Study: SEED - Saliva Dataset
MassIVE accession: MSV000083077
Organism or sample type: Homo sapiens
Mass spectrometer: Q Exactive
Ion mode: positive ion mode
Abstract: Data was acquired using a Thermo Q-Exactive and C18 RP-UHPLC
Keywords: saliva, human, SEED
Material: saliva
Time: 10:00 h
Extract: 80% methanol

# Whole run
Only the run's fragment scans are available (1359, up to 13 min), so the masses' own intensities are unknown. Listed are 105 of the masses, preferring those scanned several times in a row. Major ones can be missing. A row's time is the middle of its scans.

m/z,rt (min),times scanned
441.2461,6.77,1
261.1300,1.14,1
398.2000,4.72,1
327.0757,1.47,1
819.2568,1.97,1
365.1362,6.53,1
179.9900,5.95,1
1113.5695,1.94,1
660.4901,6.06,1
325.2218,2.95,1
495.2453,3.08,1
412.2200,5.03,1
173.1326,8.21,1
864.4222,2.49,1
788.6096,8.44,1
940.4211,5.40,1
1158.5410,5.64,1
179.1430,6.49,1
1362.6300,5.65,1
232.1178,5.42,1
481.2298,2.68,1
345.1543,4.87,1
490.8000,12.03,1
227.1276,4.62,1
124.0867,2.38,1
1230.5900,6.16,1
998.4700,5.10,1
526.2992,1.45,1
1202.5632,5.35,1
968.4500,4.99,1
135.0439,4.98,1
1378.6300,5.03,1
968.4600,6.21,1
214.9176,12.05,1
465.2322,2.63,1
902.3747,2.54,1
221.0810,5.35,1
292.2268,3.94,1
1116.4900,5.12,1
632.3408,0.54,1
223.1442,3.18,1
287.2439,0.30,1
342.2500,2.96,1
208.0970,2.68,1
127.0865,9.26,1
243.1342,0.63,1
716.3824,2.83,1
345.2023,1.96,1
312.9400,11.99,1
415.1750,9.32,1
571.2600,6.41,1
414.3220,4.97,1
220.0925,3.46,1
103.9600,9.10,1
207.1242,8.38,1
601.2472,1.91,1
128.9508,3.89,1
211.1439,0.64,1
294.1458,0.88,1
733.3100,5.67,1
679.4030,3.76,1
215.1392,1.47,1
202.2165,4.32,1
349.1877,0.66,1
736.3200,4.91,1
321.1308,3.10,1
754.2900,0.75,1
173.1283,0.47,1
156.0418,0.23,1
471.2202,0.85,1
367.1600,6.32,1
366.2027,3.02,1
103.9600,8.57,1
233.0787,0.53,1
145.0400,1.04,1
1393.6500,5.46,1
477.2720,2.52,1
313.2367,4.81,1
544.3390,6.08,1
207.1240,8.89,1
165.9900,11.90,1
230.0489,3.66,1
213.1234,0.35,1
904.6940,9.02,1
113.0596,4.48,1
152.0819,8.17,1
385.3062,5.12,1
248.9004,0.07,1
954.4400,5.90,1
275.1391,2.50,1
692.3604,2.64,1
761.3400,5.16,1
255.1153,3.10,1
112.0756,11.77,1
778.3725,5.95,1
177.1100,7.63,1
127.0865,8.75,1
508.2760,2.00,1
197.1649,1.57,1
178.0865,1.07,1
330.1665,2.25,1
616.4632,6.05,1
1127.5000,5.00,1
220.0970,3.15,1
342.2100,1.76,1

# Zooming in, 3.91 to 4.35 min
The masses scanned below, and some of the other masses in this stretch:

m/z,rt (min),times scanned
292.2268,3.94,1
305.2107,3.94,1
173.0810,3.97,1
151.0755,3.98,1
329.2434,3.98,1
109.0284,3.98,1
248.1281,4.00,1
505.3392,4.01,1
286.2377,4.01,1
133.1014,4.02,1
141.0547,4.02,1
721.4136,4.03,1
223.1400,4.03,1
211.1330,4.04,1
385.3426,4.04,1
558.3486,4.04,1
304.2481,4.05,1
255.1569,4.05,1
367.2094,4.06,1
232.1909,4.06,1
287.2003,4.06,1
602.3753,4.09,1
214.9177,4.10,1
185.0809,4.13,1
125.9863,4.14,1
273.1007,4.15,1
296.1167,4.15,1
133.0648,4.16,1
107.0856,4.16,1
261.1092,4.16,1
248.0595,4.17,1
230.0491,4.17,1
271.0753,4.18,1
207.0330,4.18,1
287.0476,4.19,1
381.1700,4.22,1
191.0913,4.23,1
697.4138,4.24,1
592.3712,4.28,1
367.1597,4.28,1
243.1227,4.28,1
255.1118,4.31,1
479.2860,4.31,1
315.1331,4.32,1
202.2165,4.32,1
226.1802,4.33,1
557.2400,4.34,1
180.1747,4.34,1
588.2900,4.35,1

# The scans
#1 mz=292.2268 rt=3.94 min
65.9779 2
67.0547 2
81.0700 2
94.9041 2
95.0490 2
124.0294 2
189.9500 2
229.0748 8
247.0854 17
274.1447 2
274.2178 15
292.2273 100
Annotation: Composition C18H30NO2+; not identified further. This scan alone may not settle the call.

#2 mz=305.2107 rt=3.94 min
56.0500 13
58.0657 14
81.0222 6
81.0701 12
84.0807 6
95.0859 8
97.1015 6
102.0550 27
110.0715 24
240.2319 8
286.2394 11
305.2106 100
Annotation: By mass alone: 102.0550 C4H8NO2+, 97.1015 C7H13+, 95.0859 C7H11+, 84.0807 C5H10N+, 81.0701 C6H9+, 58.0657 C3H8N+, 56.0500 C3H6N+. Commonly read as 84.0807 (lysine or pipecolate immonium), though other structures fit. Formula: undetermined. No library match.

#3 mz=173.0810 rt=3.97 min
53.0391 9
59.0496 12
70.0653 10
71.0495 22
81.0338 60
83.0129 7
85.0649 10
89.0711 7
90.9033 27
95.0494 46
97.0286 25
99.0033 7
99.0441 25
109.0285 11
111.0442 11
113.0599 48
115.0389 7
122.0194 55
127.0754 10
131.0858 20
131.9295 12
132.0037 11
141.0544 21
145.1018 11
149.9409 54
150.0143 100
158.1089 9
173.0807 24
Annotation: Neutral losses: CH4O to 141.0544, CH2O2 to 127.0754, C2H4O2 to 113.0599. By mass alone: 127.0754 C7H11O2+, 115.0389 C5H7O3+, 113.0599 C6H9O2+, 111.0442 C6H7O2+, 99.0441 C5H7O2+, 97.0286 C5H5O2+, 95.0494 C6H7O+, 85.0649 C5H9O+, 83.0129 C4H3O2+, 81.0338 C5H5O+, 71.0495 C4H7O+, 70.0653 C4H8N+, 59.0496 C3H7O+, 53.0391 C4H5+. Formula: undetermined. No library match.

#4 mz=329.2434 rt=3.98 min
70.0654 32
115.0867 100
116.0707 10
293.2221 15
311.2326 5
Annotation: Ion C17H33N2O4+, likely [M+H]+ of C17H32N2O4; structure open. Confidence 0.83. Likely class: Carboxylic acids and derivatives.
Assigned peaks:
311.2326: C17H31N2O3+ loss of H2O
293.2221: C17H29N2O2+ loss of 2 H2O
116.0707: C5H10NO2+
115.0867: C5H11N2O+
70.0654: C4H8N+

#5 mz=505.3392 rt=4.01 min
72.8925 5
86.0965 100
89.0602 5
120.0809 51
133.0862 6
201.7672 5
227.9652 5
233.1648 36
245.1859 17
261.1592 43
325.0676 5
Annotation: Ion C27H45N4O5+, likely [M+H]+ of C27H44N4O5; structure open. Confidence 0.96. Likely class: Polypeptides.
Assigned peaks:
261.1592: C15H21N2O2+
245.1859: C12H25N2O3+
233.1648: C14H21N2O+
120.0809: C8H10N+
86.0965: C5H12N+

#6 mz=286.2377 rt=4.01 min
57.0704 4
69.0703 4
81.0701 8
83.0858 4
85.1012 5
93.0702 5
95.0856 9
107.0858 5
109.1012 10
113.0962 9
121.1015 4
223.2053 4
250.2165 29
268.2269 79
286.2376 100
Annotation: Ion C16H32NO3+, likely [M+H]+ of C16H31NO3; structure open. Confidence 0.83.
Assigned peaks:
286.2376: precursor
268.2269: C16H30NO2+ loss of H2O
250.2165: C16H28NO+ loss of 2 H2O
223.2053: C15H27O+ loss of CH5NO2
121.1015: C9H13+
113.0962: C7H13O+ loss of C9H19NO2
109.1012: C8H13+ loss of C8H19NO3
107.0858: C8H11+
95.0856: C7H11+ loss of C9H21NO3
93.0702: C7H9+
85.1012: C6H13+
83.0858: C6H11+
81.0701: C6H9+
69.0703: C5H9+
57.0704: C4H9+

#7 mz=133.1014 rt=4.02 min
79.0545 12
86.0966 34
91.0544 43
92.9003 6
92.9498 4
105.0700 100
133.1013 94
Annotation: Neutral losses: C2H4 to 105.0700, C3H6 to 91.0544. By mass alone: 105.0700 C8H9+, 91.0544 C7H7+, 79.0545 C6H7+. Commonly read as 91.0544 (benzyl or tropylium), though other structures fit. Formula: undetermined. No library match.

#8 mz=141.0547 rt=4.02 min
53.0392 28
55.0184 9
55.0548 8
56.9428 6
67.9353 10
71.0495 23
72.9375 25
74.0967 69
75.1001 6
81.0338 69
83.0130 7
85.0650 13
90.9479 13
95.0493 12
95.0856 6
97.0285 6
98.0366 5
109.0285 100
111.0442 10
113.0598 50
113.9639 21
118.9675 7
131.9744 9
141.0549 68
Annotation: Ion C7H9O3+, likely [M+H]+ of C7H8O3; structure open. Confidence 0.81.
Assigned peaks:
141.0549: precursor
113.0598: C6H9O2+ loss of CO
111.0442: C6H7O2+ loss of CH2O
109.0285: C6H5O2+ loss of CH4O
97.0285: C5H5O2+ loss of C2H4O
95.0493: C6H7O+ loss of CH2O2
85.0650: C5H9O+ loss of C2O2
83.0130: C4H3O2+ loss of C3H6O
81.0338: C5H5O+ loss of C2H4O2
71.0495: C4H7O+ loss of C3H2O2
55.0548: C4H7+ loss of C3H2O3
55.0184: C3H3O+ loss of C4H6O2
53.0392: C4H5+ loss of C3H4O3

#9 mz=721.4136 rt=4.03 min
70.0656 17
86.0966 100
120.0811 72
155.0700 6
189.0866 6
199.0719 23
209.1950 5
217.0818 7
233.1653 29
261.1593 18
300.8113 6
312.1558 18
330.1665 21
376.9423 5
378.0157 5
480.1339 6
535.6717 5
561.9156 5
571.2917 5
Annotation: Ion formula probably C35H57N6O10+. Confidence 0.54.
Assigned peaks:
330.1665: C14H24N3O6+
312.1558: C14H22N3O5+
261.1593: C15H21N2O2+
233.1653: C14H21N2O+
217.0818: C8H13N2O5+
189.0866: C7H13N2O4+
155.0700: C8H11O3+
120.0811: C8H10N+
86.0966: C5H12N+
70.0656: C4H8N+

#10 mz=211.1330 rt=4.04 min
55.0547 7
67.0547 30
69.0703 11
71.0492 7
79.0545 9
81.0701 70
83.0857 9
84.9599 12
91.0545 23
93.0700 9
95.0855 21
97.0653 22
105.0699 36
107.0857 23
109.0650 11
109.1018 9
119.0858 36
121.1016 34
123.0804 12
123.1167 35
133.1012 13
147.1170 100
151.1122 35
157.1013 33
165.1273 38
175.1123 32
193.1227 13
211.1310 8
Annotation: Tentatively the lipid FA 12:2;O2 (C12H20O4, [M+H-H2O]+). Confidence 0.58.
Assigned peaks:
211.1310: precursor
193.1227: C12H17O2+ loss of H2O
175.1123: C12H15O+ loss of 2 H2O
165.1273: C11H17O+ loss of CH2O2
157.1013: C12H13+ loss of 3 H2O
151.1122: C10H15O+ loss of C2H4O2
147.1170: C11H15+ loss of CH2O2 + H2O
133.1012: C10H13+ loss of C2H6O3
123.1167: C9H15+ loss of C3H4O3
123.0804: C8H11O+ loss of C4H8O2
121.1016: C9H13+ loss of C3H6O3
119.0858: C9H11+ loss of C3H8O3
109.1018: C8H13+ loss of C4H6O3
109.0650: C7H9O+ loss of C5H10O2
107.0857: C8H11+ loss of C4H8O3
105.0699: C8H9+ loss of C4H10O3
97.0653: C6H9O+ loss of C6H10O2
95.0855: C7H11+ loss of C5H8O3
93.0700: C7H9+ loss of C5H10O3
91.0545: C7H7+ loss of C5H12O3
83.0857: C6H11+ loss of C6H8O3
81.0701: C6H9+ loss of C6H10O3
79.0545: C6H7+ loss of C6H12O3
71.0492: C4H7O+ loss of C8H12O2
69.0703: C5H9+ loss of C7H10O3
67.0547: C5H7+ loss of C7H12O3
55.0547: C4H7+ loss of C8H12O3

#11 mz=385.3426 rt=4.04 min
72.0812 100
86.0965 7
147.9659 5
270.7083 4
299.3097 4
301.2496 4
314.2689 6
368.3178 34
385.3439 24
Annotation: Ion C22H45N2O3+, likely [M+H]+ of C22H44N2O3; structure open. Confidence 0.74.
Assigned peaks:
385.3439: precursor
368.3178: C22H42NO3+ loss of NH3
314.2689: C18H36NO3+ loss of C4H9N
301.2496: C16H33N2O3+ loss of C6H12
86.0965: C5H12N+
72.0812: C4H10N+

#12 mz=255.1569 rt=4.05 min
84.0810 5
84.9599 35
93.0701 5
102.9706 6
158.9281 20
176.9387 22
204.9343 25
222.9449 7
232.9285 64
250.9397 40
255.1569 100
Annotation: Likely inorganic or metal-containing ion. Confidence 0.80.

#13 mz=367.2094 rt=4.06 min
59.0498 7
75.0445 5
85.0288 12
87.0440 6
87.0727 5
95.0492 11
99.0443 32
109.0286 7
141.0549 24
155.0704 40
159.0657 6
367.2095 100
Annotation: By mass alone: 155.0704 C8H11O3+, 141.0549 C7H9O3+, 109.0286 C6H5O2+, 99.0443 C5H7O2+, 95.0492 C6H7O+, 87.0440 C4H7O2+, 85.0288 C4H5O2+, 75.0445 C3H7O2+, 59.0498 C3H7O+. Ranked ion formulas (unconfirmed): C18H32NaO6+, score 0.22. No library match.

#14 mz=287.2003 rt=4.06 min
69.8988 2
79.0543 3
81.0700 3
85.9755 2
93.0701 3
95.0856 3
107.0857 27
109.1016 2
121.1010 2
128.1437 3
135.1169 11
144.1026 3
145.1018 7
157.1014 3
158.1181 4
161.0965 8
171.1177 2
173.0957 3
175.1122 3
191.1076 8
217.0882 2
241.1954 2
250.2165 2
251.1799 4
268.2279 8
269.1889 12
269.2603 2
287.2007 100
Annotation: Ion C19H27O2+, likely [M+H]+ of C19H26O2; structure open. Confidence 0.84.
Assigned peaks:
287.2007: precursor
251.1799: C19H23+ loss of 2 H2O
241.1954: C18H25+ loss of CH2O2
191.1076: C12H15O2+ loss of C7H12
175.1122: C12H15O+ loss of C7H12O
173.0957: C12H13O+ loss of C7H14O
171.1177: C13H15+ loss of C6H12O2
161.0965: C11H13O+ loss of C8H14O
157.1014: C12H13+ loss of C7H14O2
145.1018: C11H13+ loss of C8H14O2
135.1169: C10H15+ loss of C9H12O2
121.1010: C9H13+ loss of C10H14O2
109.1016: C8H13+ loss of C11H14O2
107.0857: C8H11+ loss of C11H16O2
95.0856: C7H11+ loss of C12H16O2
93.0701: C7H9+ loss of C12H18O2
81.0700: C6H9+
79.0543: C6H7+
Structure candidates for C19H26O2 [M+H]+, most likely first:
CC12CCC3C(CCC4CCCCC43C)C1=CC(=O)C2=O (8%)
CC12CCC3C(CCC4=CCCCC43C)C1C(=O)C(=O)C2 (6%)
CC12CCCC1C1C(=O)C=C3CCCC(=O)C3(C)C1CC2 (4%)
CC12CC(=O)C3C(CCC4CC=CCC43C)C1CCC2=O (3%)
not listed (79%)

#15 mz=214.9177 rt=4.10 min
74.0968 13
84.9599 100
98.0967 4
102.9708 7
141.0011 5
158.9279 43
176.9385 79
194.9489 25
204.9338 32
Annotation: Likely inorganic or metal-containing ion. Confidence 0.80.

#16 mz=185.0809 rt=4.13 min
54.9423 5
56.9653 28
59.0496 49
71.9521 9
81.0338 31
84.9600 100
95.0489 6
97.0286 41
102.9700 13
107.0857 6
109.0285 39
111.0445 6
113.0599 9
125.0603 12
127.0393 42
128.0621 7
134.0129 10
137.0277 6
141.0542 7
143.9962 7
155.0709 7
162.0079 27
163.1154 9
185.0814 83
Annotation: Composition C9H13O4+; not identified further. Confidence 1.00.
Assigned peaks:
185.0814: precursor
155.0709: C8H11O3+ loss of CH2O
141.0542: C7H9O3+ loss of C2H4O
127.0393: C6H7O3+ loss of C3H6O
125.0603: C7H9O2+ loss of C2H4O2
113.0599: C6H9O2+ loss of C3H4O2
111.0445: C6H7O2+ loss of C3H6O2
109.0285: C6H5O2+ loss of C3H8O2
107.0857: C8H11+ loss of CH2O4
97.0286: C5H5O2+ loss of C4H8O2
95.0489: C6H7O+ loss of C3H6O3
81.0338: C5H5O+ loss of C4H8O3
59.0496: C3H7O+ loss of C6H6O3

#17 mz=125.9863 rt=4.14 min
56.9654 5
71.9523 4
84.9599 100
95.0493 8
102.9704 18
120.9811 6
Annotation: Reads as calcium adduct ion (CaC3H4NO2+). Confidence 0.65.

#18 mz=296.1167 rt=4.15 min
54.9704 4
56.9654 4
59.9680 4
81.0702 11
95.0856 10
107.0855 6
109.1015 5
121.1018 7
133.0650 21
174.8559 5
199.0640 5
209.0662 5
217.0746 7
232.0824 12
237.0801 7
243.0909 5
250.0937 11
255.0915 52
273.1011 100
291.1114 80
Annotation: By mass alone: 121.1018 C9H13+, 109.1015 C8H13+, 107.0855 C8H11+, 95.0856 C7H11+, 81.0702 C6H9+. Formula: undetermined. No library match.

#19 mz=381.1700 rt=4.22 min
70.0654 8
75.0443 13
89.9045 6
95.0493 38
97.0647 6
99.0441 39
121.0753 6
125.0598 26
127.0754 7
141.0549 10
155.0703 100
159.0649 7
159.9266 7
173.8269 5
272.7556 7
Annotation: C23H25O5+ fits the precursor's mass; [M+H]+ of C23H24O5. Structure not assigned.
Assigned peaks:
159.0649: C7H11O4+
155.0703: C8H11O3+
141.0549: C7H9O3+
127.0754: C7H11O2+
125.0598: C7H9O2+
99.0441: C5H7O2+
97.0647: C6H9O+
95.0493: C6H7O+
75.0443: C3H7O2+

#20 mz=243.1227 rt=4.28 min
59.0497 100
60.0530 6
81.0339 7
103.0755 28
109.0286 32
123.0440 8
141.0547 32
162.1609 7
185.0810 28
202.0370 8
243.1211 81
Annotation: Ranked ion formulas (unconfirmed): C12H19O5+, score 0.89. The first would be C12H18O5 as [M+H]+. Assuming C12H19O5+: fragment formulas: 185.0810 C9H13O4+, 141.0547 C7H9O3+, 123.0440 C7H7O2+, 109.0286 C6H5O2+, 103.0755 C5H11O2+, 81.0339 C5H5O+, 59.0497 C3H7O+. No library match.

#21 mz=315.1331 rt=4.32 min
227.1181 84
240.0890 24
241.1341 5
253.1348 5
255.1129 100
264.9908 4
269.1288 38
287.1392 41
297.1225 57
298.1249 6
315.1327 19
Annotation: Ion C17H19N2O4+, likely [M+H]+ of C17H18N2O4; structure open. Confidence 0.99.
Assigned peaks:
315.1327: precursor
297.1225: C17H17N2O3+ loss of H2O
287.1392: C16H19N2O3+ loss of CO
269.1288: C16H17N2O2+ loss of CH2O2
255.1129: C15H15N2O2+ loss of C2H4O2
253.1348: C16H17N2O+ loss of CH2O3
241.1341: C15H17N2O+ loss of C2H2O3
240.0890: C14H12N2O2+•
227.1181: C14H15N2O+ loss of C3H4O3

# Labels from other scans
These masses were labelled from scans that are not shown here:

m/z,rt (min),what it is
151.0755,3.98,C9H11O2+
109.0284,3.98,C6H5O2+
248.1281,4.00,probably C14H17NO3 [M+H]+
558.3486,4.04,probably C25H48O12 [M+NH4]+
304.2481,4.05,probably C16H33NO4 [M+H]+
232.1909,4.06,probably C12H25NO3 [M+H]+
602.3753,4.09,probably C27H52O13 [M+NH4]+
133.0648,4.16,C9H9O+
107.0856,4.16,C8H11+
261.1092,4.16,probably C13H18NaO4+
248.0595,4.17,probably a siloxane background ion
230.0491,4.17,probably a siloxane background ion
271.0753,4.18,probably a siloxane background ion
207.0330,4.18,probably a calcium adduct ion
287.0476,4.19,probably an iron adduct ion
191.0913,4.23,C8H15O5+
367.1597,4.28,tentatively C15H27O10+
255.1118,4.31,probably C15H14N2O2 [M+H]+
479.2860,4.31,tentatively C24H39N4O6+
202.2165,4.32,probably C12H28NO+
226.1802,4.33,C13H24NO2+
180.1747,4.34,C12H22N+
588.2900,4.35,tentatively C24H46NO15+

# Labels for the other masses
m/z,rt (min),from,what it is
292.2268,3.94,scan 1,probably C18H30NO2+
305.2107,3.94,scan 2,unassigned
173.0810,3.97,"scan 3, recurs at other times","unassigned (perhaps background, or a peak's tail)"
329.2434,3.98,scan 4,probably C17H32N2O4 [M+H]+
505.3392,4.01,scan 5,probably C27H44N4O5 [M+H]+
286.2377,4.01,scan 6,probably C16H31NO3 [M+H]+
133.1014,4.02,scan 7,unassigned
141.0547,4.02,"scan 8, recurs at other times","probably C7H8O3 [M+H]+ (perhaps background, or a peak's tail)"
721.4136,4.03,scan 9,tentatively C35H57N6O10+
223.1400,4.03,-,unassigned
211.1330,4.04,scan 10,"tentatively FA 12:2;O2, C12H20O4 [M+H-H2O]+"
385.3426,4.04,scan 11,probably C22H44N2O3 [M+H]+
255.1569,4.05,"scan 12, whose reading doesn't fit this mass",unassigned
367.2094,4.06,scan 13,unassigned
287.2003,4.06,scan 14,probably C19H26O2 [M+H]+
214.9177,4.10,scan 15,probably an inorganic or metal-containing ion
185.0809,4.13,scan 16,C9H13O4+
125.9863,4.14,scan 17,probably a calcium adduct ion
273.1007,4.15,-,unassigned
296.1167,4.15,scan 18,unassigned
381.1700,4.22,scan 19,probably C23H24O5 [M+H]+
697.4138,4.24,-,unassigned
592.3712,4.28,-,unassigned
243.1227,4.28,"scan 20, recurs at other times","unassigned (perhaps background, or a peak's tail)"
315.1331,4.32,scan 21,probably C17H18N2O4 [M+H]+
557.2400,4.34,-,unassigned